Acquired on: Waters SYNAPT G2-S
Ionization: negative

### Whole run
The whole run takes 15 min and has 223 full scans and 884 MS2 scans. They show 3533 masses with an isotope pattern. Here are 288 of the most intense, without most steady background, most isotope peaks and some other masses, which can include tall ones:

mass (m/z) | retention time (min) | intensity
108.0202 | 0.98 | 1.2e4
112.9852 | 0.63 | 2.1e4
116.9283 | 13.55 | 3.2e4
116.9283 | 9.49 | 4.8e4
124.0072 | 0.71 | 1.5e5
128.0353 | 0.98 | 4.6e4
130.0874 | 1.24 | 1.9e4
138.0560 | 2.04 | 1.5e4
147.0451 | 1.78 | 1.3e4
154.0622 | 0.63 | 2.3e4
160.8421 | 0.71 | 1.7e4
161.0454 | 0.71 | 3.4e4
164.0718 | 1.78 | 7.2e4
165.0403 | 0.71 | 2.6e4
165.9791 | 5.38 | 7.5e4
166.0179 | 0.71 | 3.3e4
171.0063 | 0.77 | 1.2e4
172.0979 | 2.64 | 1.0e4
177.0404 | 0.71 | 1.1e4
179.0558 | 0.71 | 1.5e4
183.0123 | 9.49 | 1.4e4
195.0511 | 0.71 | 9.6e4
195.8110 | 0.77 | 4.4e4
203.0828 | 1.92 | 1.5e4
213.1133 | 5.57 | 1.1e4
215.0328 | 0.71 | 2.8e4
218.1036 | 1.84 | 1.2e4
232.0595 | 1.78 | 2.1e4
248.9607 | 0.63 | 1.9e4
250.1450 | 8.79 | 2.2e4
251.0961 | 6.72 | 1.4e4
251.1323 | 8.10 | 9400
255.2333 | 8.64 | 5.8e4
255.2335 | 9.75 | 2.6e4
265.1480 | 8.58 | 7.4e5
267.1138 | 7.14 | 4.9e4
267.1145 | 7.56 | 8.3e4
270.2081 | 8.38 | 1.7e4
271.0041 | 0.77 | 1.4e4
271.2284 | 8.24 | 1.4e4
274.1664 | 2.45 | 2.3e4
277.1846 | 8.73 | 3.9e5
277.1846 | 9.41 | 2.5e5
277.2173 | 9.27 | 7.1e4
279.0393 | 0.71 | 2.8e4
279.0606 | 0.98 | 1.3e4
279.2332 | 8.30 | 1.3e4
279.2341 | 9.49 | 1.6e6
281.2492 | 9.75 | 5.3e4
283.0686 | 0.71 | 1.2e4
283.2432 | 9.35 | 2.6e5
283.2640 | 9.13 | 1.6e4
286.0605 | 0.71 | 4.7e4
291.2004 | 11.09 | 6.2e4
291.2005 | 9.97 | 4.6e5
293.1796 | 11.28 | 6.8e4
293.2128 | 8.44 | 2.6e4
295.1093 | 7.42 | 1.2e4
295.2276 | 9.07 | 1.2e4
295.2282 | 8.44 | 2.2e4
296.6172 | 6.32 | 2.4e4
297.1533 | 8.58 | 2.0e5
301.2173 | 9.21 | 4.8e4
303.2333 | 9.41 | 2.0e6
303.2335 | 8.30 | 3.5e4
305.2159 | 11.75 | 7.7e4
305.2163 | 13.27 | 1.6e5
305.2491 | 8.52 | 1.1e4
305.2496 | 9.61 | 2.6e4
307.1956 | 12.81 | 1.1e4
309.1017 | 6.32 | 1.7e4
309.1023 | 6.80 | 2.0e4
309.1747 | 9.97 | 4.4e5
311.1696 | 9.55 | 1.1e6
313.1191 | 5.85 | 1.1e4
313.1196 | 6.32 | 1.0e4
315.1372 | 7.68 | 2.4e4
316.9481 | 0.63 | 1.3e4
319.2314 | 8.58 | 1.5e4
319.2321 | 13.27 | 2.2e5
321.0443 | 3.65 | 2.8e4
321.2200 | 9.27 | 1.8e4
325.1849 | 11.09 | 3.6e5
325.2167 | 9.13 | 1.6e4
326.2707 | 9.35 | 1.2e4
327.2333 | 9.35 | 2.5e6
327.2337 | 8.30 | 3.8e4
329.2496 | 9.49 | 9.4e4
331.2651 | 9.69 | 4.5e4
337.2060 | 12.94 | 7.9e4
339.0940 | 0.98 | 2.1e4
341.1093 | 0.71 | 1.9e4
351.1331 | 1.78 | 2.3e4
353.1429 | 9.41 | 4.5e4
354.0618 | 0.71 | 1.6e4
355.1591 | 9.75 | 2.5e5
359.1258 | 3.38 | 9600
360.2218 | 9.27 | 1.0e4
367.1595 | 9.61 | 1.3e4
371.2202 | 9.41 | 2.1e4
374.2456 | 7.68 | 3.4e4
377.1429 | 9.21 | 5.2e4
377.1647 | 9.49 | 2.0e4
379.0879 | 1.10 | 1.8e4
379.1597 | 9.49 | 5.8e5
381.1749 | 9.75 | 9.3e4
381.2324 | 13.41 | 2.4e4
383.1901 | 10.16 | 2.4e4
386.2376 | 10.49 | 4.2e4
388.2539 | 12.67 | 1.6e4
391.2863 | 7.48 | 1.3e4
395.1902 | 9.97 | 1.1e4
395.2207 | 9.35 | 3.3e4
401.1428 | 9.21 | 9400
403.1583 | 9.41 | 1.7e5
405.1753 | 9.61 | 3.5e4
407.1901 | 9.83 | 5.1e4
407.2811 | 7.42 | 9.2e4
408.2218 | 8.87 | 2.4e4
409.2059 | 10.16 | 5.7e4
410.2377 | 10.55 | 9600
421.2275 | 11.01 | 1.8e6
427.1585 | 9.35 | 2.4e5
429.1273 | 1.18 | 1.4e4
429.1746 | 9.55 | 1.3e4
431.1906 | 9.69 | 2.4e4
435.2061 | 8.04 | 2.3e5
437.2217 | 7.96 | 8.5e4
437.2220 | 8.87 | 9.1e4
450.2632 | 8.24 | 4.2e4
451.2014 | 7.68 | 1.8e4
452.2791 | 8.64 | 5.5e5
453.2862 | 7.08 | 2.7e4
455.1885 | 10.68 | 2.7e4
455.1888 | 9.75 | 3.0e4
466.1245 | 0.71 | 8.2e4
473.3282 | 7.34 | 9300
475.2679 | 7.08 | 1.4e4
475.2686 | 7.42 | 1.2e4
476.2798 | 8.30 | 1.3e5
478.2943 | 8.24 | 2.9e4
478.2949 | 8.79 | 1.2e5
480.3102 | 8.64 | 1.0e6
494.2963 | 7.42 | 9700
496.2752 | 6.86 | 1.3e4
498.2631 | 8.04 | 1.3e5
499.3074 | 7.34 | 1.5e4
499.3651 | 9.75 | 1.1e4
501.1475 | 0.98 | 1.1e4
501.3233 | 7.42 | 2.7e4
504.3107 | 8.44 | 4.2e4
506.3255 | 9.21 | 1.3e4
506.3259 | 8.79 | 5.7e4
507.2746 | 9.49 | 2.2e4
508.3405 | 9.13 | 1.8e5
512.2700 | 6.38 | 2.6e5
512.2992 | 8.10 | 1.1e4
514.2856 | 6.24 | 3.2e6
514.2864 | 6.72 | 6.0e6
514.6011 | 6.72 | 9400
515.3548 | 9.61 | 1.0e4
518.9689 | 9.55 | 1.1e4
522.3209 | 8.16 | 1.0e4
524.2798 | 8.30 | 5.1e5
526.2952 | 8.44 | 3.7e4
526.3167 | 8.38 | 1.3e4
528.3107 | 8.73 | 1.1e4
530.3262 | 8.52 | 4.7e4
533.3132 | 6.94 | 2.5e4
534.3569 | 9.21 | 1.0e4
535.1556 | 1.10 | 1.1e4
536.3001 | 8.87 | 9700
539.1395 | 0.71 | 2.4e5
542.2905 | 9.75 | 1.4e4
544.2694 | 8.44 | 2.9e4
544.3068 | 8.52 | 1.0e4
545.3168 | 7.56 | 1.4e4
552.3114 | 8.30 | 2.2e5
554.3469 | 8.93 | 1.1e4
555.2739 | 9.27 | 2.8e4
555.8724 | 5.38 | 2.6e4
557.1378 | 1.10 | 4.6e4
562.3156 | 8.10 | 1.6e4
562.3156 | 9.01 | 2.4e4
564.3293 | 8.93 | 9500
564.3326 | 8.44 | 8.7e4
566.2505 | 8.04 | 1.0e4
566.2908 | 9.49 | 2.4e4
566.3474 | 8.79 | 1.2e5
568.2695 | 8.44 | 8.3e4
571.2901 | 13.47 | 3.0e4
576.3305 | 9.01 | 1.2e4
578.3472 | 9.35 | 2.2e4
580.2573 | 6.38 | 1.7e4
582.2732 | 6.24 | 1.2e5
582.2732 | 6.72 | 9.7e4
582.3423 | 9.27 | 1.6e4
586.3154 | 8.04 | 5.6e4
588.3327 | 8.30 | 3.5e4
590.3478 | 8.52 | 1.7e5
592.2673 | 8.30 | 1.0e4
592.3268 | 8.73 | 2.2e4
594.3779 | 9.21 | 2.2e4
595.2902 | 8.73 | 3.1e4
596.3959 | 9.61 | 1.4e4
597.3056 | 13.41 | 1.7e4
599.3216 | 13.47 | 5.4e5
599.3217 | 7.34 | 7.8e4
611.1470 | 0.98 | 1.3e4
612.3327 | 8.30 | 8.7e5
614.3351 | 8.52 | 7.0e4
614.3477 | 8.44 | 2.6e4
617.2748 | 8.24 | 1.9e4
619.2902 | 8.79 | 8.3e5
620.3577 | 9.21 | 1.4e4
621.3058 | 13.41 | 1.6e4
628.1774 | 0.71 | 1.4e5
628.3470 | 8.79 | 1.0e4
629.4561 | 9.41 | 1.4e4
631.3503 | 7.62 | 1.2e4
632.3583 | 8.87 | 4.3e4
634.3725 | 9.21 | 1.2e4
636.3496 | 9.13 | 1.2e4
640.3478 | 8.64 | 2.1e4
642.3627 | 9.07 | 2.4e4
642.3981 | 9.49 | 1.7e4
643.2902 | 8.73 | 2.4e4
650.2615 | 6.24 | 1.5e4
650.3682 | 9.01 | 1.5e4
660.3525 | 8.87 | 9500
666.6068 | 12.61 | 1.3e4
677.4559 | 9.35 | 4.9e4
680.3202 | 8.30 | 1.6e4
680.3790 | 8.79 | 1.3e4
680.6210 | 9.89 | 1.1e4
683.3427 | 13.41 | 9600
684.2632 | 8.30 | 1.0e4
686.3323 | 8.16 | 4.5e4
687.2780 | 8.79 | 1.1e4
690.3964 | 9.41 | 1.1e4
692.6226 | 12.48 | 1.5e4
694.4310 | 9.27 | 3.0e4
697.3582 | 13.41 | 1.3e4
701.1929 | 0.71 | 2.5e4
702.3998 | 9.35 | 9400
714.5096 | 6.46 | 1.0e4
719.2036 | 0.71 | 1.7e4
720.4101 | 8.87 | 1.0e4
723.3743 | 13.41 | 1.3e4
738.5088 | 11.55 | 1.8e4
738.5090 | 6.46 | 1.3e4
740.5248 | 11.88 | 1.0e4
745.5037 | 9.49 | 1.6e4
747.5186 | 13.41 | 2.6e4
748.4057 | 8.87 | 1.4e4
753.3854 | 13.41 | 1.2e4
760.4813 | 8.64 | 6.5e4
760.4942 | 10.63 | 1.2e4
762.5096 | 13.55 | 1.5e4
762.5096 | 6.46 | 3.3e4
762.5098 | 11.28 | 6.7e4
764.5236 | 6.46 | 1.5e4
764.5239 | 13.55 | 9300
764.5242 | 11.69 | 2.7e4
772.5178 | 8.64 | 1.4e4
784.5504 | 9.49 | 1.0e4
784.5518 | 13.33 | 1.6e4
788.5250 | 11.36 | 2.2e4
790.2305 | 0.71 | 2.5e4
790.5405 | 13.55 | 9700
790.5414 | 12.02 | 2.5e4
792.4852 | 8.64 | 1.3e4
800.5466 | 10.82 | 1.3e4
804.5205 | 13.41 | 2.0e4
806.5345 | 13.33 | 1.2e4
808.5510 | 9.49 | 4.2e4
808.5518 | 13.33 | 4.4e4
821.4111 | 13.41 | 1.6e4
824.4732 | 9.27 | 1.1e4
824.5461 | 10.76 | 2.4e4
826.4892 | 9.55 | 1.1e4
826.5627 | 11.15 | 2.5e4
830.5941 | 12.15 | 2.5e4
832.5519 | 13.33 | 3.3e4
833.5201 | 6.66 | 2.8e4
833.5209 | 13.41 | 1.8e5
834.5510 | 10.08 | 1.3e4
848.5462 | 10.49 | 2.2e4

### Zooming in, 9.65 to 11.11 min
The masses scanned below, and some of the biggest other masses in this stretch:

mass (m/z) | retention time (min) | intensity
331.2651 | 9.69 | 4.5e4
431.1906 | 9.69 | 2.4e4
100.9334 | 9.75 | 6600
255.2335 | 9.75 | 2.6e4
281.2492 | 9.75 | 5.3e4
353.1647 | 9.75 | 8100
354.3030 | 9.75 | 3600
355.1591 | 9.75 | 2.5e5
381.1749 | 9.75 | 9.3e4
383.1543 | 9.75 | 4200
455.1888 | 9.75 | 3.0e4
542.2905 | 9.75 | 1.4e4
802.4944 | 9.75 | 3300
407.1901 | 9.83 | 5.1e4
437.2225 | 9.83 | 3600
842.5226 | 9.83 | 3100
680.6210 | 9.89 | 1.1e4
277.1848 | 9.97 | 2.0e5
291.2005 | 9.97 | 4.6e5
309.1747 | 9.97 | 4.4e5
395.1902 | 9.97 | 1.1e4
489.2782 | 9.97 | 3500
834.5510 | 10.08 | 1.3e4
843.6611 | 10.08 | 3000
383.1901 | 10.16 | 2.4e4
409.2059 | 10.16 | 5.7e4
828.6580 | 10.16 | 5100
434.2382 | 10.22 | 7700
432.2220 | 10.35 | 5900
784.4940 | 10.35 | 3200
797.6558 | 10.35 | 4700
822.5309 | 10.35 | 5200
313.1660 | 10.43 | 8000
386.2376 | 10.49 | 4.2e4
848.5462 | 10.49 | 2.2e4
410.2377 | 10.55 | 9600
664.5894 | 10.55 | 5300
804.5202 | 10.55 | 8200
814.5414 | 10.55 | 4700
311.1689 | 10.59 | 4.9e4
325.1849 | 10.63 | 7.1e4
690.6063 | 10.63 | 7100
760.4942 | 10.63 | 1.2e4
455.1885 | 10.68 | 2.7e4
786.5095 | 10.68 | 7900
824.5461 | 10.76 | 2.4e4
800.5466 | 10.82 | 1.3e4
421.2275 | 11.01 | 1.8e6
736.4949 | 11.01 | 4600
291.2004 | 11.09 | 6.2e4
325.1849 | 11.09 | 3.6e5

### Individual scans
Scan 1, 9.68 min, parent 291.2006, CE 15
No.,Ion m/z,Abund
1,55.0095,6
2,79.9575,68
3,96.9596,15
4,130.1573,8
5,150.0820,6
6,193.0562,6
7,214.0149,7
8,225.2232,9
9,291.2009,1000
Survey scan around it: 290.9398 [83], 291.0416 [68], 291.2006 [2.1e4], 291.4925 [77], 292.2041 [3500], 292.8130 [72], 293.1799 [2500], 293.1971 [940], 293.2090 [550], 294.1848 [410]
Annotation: Ion formula probably C15H31O3S-.
Ranked candidates for C15H32O3S [M-H]-: pentadecane-1-sulfonic acid, CCCCCCCCCCCCCCCS(=O)(=O)O (38%) | something else (62%)
Fragment ions: m/z 291.2009 precursor | m/z 225.2232 C15H29O- loss of H2O2S

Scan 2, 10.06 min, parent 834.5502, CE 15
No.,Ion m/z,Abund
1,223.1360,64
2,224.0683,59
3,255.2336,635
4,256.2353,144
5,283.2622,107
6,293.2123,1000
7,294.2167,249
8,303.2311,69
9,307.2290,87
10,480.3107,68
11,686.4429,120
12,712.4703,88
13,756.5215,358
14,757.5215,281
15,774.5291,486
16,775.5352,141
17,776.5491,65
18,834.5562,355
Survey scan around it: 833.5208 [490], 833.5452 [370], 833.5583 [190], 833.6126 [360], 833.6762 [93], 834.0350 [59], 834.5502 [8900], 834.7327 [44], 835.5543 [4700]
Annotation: Likely the lipid PC 34:2;O2 (C42H80NO10P, [M+HCOO]-).
Fragment ions: m/z 834.5562 precursor | m/z 774.5291 C41H77NO10P- loss of C2H4O2 | m/z 756.5215 C41H75NO9P- loss of C2H6O3 | m/z 686.4429 C36H65NO9P- loss of C7H16O3 | m/z 480.3107 C23H47NO7P- | m/z 307.2290 C19H31O3- | m/z 293.2123 C18H29O3- | m/z 255.2336 C16H31O2-

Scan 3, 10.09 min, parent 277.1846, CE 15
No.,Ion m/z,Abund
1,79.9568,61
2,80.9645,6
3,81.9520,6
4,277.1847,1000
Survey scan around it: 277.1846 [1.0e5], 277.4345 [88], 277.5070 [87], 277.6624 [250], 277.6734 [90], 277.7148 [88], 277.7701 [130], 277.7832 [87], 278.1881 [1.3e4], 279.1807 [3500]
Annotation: Likely formula C14H30O3S ([M-H]-, ion C14H29O3S-). Class: Organic sulfonic acids and derivatives. This scan alone may not settle the call.
Ranked candidates for C14H30O3S [M-H]-: tetradecane-1-sulfonic acid, CCCCCCCCCCCCCCS(=O)(=O)O (42%) | tetradecane-6-sulfonic acid, CCCCCCCCC(CCCCC)S(=O)(=O)O (3%) | tetradecane-5-sulfonic acid, CCCCCCCCCC(CCCC)S(=O)(=O)O (3%) | something else (52%)
Fragment ions: m/z 277.1847 precursor | m/z 80.9645 HO3S- loss of C14H28

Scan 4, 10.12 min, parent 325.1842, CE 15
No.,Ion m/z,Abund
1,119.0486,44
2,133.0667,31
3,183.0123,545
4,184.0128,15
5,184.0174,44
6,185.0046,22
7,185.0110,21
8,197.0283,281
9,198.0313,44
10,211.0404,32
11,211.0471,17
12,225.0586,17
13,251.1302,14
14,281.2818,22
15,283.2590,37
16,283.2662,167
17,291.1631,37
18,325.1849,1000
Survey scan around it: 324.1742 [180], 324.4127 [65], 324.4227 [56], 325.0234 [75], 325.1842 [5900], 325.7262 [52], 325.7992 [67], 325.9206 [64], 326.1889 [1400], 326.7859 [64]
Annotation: Ion formula C18H29O3S-; adduct and structure open. Class: Benzene and substituted derivatives. This scan alone may not settle the call.
Fragment ions: m/z 325.1849 precursor | m/z 197.0283 C9H9O3S- loss of C9H20 | m/z 183.0123 C8H7O3S- loss of C10H22 | m/z 133.0667 C9H9O- loss of C9H20O2S

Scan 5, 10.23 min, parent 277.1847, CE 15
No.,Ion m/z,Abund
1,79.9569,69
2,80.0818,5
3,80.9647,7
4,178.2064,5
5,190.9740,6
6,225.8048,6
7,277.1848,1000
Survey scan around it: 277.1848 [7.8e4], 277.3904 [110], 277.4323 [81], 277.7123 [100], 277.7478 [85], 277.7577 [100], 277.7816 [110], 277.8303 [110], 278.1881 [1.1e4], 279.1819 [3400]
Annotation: Ion formula probably C14H29O3S-.
Ranked candidates for C14H30O3S [M-H]-: tetradecane-1-sulfonic acid, CCCCCCCCCCCCCCS(=O)(=O)O (22%) | 2-methyltridecane-1-sulfonic acid, CCCCCCCCCCCC(C)CS(=O)(=O)O (5%) | C14-sas (tentative), CCCCCCCC(CCCCCC)S(=O)(=O)O (4%) | tetradecane-4-sulfonic acid, CCCCCCCCCCC(CCC)S(=O)(=O)O (3%) | 2-ethyldodecane-1-sulfonic acid, CCCCCCCCCCC(CC)CS(=O)(=O)O (3%) | something else (63%)
Fragment ions: m/z 277.1848 precursor | m/z 80.9647 HO3S- loss of C14H28

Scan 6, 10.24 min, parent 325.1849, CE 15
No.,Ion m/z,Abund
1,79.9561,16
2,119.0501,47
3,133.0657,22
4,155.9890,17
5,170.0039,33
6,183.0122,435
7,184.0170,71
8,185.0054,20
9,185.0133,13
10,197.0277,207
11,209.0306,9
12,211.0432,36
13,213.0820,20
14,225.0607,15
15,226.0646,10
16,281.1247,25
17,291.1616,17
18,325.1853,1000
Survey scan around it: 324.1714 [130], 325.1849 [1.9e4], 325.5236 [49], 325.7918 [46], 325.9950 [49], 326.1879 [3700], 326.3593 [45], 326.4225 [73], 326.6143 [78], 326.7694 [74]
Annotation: Ion formula C18H29O3S-; adduct and structure open. Class: Benzene and substituted derivatives.
Fragment ions: m/z 325.1853 precursor | m/z 211.0432 C10H11O3S- loss of C8H18 | m/z 197.0277 C9H9O3S- loss of C9H20 | m/z 183.0122 C8H7O3S- loss of C10H22 | m/z 133.0657 C9H9O- loss of C9H20O2S | m/z 119.0501 C8H7O-

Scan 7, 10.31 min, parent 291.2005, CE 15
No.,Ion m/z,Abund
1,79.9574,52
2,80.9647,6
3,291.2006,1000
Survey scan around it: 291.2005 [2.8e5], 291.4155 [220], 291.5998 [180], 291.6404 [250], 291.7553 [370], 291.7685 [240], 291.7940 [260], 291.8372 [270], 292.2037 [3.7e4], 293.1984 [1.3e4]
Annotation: Likely formula C15H32O3S ([M-H]-, ion C15H31O3S-). Class: Organic sulfonic acids and derivatives.
Fragment ions: m/z 291.2006 precursor | m/z 80.9647 HO3S-

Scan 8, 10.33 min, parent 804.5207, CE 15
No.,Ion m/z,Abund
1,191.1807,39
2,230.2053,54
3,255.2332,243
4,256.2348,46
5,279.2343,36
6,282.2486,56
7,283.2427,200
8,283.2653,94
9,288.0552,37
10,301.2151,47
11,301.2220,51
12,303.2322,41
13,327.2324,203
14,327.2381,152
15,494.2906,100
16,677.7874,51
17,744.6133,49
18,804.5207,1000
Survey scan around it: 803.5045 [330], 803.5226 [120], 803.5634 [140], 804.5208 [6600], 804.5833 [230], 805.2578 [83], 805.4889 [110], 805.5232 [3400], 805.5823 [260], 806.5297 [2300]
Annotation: Likely formula C45H76NO9P ([M-H]-, ion C45H75NO9P-). Class: Glycerophospholipids.
Ranked candidates for C45H76NO9P [M-H]-: CCC=CCC=CCC=CCC=CCC=CCC=CCCC(=O)OC(COC(=O)CCCCCCCCCCCCCCC)COP(=O)(O)OCC(N)C(C)=O (34%) | CCC=CCC=CCC=CCC=CCC=CCC=CCCC(=O)NCCOP(=O)(O)OCC(COC(=O)CCCCCCCCCCCCCCC)OC(C)=O (7%) | CCC=CCC=CCC=CCC=CCC=CCC=CCCC(=O)NCCOP(=O)(O)OCC(COC(C)=O)OC(=O)CCCCCCCCCCCCCCC (4%) | CCCCCC=CCC=CCC=CCC=CCCCC(=O)NCCOP(=O)(O)OCC(COC(C)=O)OC(=O)CCCCCCCC=CC=CCCCCCC (4%) | something else (51%)
Fragment ions: m/z 804.5207 precursor | m/z 327.2324 C22H31O2- | m/z 288.0552 C15H13O4P-• | m/z 283.2653 C18H35O2- | m/z 283.2427 C21H31- | m/z 255.2332 C16H31O2- | m/z 191.1807 C14H23-

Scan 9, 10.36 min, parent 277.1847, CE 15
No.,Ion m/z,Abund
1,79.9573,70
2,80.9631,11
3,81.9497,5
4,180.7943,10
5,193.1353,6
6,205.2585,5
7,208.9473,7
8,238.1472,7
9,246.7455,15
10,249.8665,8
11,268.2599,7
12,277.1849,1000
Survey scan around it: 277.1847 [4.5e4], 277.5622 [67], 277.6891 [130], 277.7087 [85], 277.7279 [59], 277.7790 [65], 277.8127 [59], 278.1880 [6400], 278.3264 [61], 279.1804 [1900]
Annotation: Likely formula C14H30O3S ([M-H]-, ion C14H29O3S-). Class: Organic sulfonic acids and derivatives. This scan alone may not settle the call.
Ranked candidates for C14H30O3S [M-H]-: tetradecane-1-sulfonic acid, CCCCCCCCCCCCCCS(=O)(=O)O (42%) | tetradecane-6-sulfonic acid, CCCCCCCCC(CCCCC)S(=O)(=O)O (3%) | tetradecane-5-sulfonic acid, CCCCCCCCCC(CCCC)S(=O)(=O)O (3%) | something else (52%)

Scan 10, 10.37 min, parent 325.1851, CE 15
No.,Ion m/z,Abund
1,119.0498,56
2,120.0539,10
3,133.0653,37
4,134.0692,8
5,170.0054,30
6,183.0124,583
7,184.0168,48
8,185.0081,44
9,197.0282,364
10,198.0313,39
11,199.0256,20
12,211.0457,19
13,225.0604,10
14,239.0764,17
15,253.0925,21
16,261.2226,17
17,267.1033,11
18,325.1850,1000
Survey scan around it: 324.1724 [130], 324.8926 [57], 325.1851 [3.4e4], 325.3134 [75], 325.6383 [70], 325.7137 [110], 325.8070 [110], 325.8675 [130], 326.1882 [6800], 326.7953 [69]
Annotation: Tentatively 4-dodecan-6-ylbenzenesulfonic acid, CCCCCCC(CCCCC)c1ccc(S(=O)(=O)O)cc1 or a related isomer (C18H30O3S, [M-H]-). Class: Benzene and substituted derivatives.
Fragment ions: m/z 325.1850 precursor | m/z 197.0282 C9H9O3S- loss of C9H20 | m/z 183.0124 C8H7O3S- loss of C10H22 | m/z 133.0653 C9H9O- loss of C9H20O2S | m/z 119.0498 C8H7O-

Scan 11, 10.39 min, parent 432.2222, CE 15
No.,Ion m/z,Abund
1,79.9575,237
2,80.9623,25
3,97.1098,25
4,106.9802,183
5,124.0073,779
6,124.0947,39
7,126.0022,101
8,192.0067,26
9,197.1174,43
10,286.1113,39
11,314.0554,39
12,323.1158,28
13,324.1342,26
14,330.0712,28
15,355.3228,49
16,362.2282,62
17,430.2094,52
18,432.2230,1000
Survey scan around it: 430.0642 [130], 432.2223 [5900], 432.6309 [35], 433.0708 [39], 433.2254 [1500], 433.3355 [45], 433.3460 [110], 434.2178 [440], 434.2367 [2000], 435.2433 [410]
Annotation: Tentative formulas, best first: C24H34NO4S-, score 0.45. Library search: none.

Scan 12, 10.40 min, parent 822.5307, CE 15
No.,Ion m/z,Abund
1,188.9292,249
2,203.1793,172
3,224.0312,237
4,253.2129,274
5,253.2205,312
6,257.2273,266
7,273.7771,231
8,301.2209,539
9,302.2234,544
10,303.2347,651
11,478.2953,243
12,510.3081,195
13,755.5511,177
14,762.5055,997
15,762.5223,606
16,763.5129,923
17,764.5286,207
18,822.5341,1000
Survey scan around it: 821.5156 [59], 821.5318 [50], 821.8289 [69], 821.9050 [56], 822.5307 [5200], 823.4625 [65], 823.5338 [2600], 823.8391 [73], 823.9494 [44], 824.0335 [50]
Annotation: Ion formula C45H77NO10P-; adduct and structure open. This scan alone may not settle the call.

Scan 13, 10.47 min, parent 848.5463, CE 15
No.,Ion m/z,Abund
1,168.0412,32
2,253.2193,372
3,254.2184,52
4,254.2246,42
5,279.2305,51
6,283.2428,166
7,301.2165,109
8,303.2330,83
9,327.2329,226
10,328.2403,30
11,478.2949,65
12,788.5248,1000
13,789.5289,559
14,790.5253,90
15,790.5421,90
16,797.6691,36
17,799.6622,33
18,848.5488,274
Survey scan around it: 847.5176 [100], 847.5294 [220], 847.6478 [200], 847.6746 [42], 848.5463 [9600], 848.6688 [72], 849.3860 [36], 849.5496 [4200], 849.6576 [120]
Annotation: Likely formula C46H78NO8P ([M+HCOO]-, ion C47H79NO10P-). Class: Glycerophospholipids.
Fragment ions: m/z 848.5488 precursor | m/z 790.5421 C45H77NO8P- loss of C2H2O2 | m/z 788.5248 C45H75NO8P- loss of C2H4O2 | m/z 478.2949 C23H45NO7P- | m/z 327.2329 C22H31O2- | m/z 303.2330 C20H31O2- | m/z 283.2428 C21H31-

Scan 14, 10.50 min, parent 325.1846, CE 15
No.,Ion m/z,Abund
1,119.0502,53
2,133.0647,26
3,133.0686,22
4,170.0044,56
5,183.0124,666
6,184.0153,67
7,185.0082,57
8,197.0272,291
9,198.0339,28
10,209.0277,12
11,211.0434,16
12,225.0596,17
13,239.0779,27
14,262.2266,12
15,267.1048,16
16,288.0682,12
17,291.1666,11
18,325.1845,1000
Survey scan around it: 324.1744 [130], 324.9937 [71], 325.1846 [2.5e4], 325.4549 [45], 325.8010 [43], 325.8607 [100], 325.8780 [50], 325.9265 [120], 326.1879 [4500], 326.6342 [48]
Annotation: Tentatively 4-dodecan-6-ylbenzenesulfonic acid, CCCCCCC(CCCCC)c1ccc(S(=O)(=O)O)cc1 or a related isomer (C18H30O3S, [M-H]-). Class: Benzene and substituted derivatives.
Fragment ions: m/z 325.1845 precursor | m/z 197.0272 C9H9O3S- loss of C9H20 | m/z 183.0124 C8H7O3S- loss of C10H22 | m/z 119.0502 C8H7O-

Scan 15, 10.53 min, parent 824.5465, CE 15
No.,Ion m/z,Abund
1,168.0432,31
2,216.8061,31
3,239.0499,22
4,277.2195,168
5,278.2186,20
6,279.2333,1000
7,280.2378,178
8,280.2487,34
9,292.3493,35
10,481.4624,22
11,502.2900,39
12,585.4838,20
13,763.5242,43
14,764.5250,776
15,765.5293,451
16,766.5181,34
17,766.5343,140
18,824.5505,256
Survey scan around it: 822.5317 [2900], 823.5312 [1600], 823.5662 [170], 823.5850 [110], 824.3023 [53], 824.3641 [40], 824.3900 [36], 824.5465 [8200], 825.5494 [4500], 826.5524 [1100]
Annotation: Likely formula C44H78NO8P ([M+HCOO]-, ion C45H79NO10P-). Class: Glycerophospholipids.
Fragment ions: m/z 824.5505 precursor | m/z 764.5250 C43H75NO8P- loss of C2H4O2 | m/z 279.2333 C18H31O2-

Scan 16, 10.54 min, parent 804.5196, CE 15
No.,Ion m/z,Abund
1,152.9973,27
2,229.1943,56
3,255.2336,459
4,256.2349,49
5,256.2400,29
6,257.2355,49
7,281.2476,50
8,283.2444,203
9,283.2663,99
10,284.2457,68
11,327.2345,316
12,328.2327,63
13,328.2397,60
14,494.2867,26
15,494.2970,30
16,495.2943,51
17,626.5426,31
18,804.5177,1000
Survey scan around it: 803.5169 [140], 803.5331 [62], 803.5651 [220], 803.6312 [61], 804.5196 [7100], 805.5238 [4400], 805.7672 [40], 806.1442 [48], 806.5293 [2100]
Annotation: Likely formula C45H76NO9P ([M-H]-, ion C45H75NO9P-). Class: Glycerophospholipids.
Ranked candidates for C45H76NO9P [M-H]-: CCC=CCC=CCC=CCC=CCC=CCC=CCCC(=O)OC(COC(=O)CCCCCCCCCCCCCCC)COP(=O)(O)OCC(N)C(C)=O (26%) | CCC=CCC=CCC=CCC=CCC=CCC=CCCC(=O)OC(COC(=O)CCCCCCCCCCCCCCC)COP(=O)(O)OCCNC(C)=O (in silico) (7%) | something else (67%)
Fragment ions: m/z 804.5177 precursor | m/z 255.2336 C16H31O2-

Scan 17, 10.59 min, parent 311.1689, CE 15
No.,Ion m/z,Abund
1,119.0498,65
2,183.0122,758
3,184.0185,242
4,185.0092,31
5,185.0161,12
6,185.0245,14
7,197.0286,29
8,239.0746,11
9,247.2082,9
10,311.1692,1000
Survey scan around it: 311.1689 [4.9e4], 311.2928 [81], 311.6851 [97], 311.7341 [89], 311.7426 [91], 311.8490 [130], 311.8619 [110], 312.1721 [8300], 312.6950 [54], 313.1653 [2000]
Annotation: Likely formula C17H28O3S ([M-H]-, ion C17H27O3S-). Class: Benzene and substituted derivatives.
Ranked candidates for C17H28O3S [M-H]-: 4-undecan-3-ylbenzenesulfonic acid, CCCCCCCCC(CC)c1ccc(S(=O)(=O)O)cc1 (13%) | 4-undecan-6-ylbenzenesulfonic acid, CCCCCC(CCCCC)c1ccc(S(=O)(=O)O)cc1 (11%) | C11-LAS, CCCCCCC(CCCC)c1ccc(S(=O)(=O)O)cc1 (7%) | 4-undecan-2-ylbenzenesulfonic acid, CCCCCCCCCC(C)c1ccc(S(=O)(=O)O)cc1 (7%) | something else (62%)
Fragment ions: m/z 311.1692 precursor | m/z 183.0122 C8H7O3S- loss of C9H20 | m/z 119.0498 C8H7O- loss of C9H20O2S

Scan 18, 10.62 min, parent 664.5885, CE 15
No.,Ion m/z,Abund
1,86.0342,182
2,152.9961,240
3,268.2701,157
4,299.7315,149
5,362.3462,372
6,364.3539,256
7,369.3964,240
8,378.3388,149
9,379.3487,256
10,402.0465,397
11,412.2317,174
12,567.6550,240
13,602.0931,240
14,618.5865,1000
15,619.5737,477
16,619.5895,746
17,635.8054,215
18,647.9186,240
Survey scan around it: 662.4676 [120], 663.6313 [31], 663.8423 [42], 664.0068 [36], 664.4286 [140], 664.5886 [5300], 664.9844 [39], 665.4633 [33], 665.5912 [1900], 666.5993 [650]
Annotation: Ion formula probably C41H78NO5-. This scan alone may not settle the call. Much of the strong signal is not assigned to this ion.

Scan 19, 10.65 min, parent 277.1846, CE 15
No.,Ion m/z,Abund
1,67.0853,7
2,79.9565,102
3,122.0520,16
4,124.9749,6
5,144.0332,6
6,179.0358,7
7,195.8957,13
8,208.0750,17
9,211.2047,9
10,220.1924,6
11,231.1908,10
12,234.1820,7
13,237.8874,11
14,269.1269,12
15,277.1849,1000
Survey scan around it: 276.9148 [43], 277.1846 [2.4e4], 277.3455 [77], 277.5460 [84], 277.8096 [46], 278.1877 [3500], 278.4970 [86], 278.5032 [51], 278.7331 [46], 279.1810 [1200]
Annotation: Likely formula C14H30O3S ([M-H]-, ion C14H29O3S-). Class: Organic sulfonic acids and derivatives. This scan alone may not settle the call.
Ranked candidates for C14H30O3S [M-H]-: tetradecane-1-sulfonic acid, CCCCCCCCCCCCCCS(=O)(=O)O (42%) | tetradecane-6-sulfonic acid, CCCCCCCCC(CCCCC)S(=O)(=O)O (3%) | tetradecane-5-sulfonic acid, CCCCCCCCCC(CCCC)S(=O)(=O)O (3%) | something else (52%)

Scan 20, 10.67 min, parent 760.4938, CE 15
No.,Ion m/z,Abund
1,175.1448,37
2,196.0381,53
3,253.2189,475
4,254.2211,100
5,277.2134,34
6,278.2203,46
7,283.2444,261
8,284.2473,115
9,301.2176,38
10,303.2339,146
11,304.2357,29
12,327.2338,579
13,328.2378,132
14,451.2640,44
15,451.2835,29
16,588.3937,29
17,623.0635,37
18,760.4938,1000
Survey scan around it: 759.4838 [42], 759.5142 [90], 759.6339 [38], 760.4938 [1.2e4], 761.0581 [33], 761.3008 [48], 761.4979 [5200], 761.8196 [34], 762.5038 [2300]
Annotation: The fragments point to phosphatidylethanolamine: PE 16:1_22:6, C43H72NO8P, [M-H]-.
Fragment ions: m/z 760.4938 precursor | m/z 451.2835 C22H44O7P- | m/z 327.2338 C22H31O2- | m/z 303.2339 C20H31O2- | m/z 301.2176 C20H29O2- | m/z 283.2444 C21H31- | m/z 196.0381 C5H11NO5P-

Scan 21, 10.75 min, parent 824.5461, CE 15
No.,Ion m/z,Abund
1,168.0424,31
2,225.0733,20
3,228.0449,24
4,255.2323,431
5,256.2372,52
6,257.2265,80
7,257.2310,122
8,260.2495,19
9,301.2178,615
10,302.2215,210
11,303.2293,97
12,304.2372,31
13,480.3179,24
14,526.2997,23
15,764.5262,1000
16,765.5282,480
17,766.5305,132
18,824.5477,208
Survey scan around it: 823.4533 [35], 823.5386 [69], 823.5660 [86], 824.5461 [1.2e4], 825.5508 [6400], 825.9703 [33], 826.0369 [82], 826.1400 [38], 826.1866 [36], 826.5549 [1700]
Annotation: [M+HCOO]- of PC 16:0_20:5, C44H78NO8P (rule-based lipid annotation).
Fragment ions: m/z 824.5477 precursor | m/z 764.5262 C43H75NO8P- loss of C2H4O2 | m/z 301.2178 C20H29O2- | m/z 255.2323 C16H31O2-

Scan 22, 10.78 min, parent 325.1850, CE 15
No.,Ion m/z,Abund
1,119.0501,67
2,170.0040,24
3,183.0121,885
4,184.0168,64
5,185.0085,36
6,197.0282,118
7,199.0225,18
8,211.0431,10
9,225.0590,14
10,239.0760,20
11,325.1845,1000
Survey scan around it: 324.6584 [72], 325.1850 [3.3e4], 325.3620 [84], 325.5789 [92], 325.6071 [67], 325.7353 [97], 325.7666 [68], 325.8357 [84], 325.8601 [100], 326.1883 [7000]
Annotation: Tentatively 4-dodecan-6-ylbenzenesulfonic acid, CCCCCCC(CCCCC)c1ccc(S(=O)(=O)O)cc1 or a related isomer (C18H30O3S, [M-H]-). Class: Benzene and substituted derivatives.
Fragment ions: m/z 325.1845 precursor | m/z 197.0282 C9H9O3S- loss of C9H20 | m/z 183.0121 C8H7O3S- loss of C10H22 | m/z 119.0501 C8H7O-

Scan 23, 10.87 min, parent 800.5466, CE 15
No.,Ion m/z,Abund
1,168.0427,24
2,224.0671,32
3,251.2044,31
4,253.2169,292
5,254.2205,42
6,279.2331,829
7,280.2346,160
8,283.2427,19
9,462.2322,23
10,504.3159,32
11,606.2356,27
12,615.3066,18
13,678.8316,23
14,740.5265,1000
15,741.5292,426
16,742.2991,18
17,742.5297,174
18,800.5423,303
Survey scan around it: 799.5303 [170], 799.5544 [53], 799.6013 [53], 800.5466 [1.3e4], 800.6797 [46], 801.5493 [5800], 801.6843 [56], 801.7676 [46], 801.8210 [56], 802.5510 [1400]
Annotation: Lipid: PC 16:1_18:2 (C42H78NO8P, [M+HCOO]-).
Fragment ions: m/z 800.5423 precursor | m/z 740.5265 C41H75NO8P- loss of C2H4O2 | m/z 279.2331 C18H31O2- | m/z 253.2169 C16H29O2-

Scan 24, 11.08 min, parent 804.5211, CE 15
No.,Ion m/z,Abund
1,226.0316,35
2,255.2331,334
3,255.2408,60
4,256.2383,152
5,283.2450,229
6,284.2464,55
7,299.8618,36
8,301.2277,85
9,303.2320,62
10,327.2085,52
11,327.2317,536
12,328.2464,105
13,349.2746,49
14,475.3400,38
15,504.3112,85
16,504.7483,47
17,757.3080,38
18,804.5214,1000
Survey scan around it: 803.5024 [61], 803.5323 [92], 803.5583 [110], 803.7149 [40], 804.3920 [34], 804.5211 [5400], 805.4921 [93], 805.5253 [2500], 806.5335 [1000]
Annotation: Ion formula probably C45H75NO9P-. Class: Glycerophospholipids.
Ranked candidates for C45H76NO9P [M-H]-: CCC=CCC=CCC=CCC=CCC=CCC=CCCC(=O)OC(COC(=O)CCCCCCCCCCCCCCC)COP(=O)(O)OCC(N)C(C)=O (39%) | something else (61%)
Fragment ions: m/z 804.5214 precursor | m/z 504.3112 C25H47NO7P- | m/z 349.2746 C22H37O3- | m/z 327.2317 C15H36O5P- | m/z 255.2331 C16H31O2-

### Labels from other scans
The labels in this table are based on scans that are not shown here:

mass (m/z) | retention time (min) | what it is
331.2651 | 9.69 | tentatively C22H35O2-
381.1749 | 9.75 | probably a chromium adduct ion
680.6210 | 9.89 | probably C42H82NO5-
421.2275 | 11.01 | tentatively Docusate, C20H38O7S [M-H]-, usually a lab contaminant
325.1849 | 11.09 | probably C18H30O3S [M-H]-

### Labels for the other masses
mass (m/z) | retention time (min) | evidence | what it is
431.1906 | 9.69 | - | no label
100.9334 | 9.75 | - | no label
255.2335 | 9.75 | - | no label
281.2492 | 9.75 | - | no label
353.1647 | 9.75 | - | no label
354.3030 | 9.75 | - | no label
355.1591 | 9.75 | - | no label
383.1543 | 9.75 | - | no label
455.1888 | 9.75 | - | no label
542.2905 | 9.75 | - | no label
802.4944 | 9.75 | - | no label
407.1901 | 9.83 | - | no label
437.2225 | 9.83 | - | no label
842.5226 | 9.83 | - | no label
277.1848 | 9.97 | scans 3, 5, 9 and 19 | probably C14H30O3S [M-H]-
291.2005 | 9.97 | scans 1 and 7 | probably C15H32O3S [M-H]-
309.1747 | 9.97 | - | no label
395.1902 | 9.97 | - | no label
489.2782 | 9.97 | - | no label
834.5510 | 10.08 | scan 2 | likely PC 34:2;O2, C42H80NO10P [M+HCOO]-
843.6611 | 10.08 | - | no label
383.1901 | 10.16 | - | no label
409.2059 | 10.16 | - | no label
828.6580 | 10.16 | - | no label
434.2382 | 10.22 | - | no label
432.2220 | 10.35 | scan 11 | no label
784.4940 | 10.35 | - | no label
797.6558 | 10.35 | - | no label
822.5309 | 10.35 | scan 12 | probably C45H77NO10P-
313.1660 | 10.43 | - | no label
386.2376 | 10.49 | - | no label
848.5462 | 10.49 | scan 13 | probably C46H78NO8P [M+HCOO]-
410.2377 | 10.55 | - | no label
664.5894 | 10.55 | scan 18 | tentatively C41H78NO5- (the spectrum may be mixed)
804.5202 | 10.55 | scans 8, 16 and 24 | probably C45H76NO9P [M-H]-
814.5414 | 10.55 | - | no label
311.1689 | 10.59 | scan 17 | probably C17H28O3S [M-H]-
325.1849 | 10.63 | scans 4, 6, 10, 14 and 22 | tentatively 4-dodecan-6-ylbenzenesulfonic acid or an isomer, C18H30O3S [M-H]-, usually a lab contaminant
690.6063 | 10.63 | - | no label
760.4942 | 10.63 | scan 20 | PE 16:1_22:6, C43H72NO8P [M-H]-
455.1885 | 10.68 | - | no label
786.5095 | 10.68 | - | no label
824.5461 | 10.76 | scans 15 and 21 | PC 16:0_20:5, C44H78NO8P [M+HCOO]-
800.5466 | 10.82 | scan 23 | PC 16:1_18:2, C42H78NO8P [M+HCOO]-
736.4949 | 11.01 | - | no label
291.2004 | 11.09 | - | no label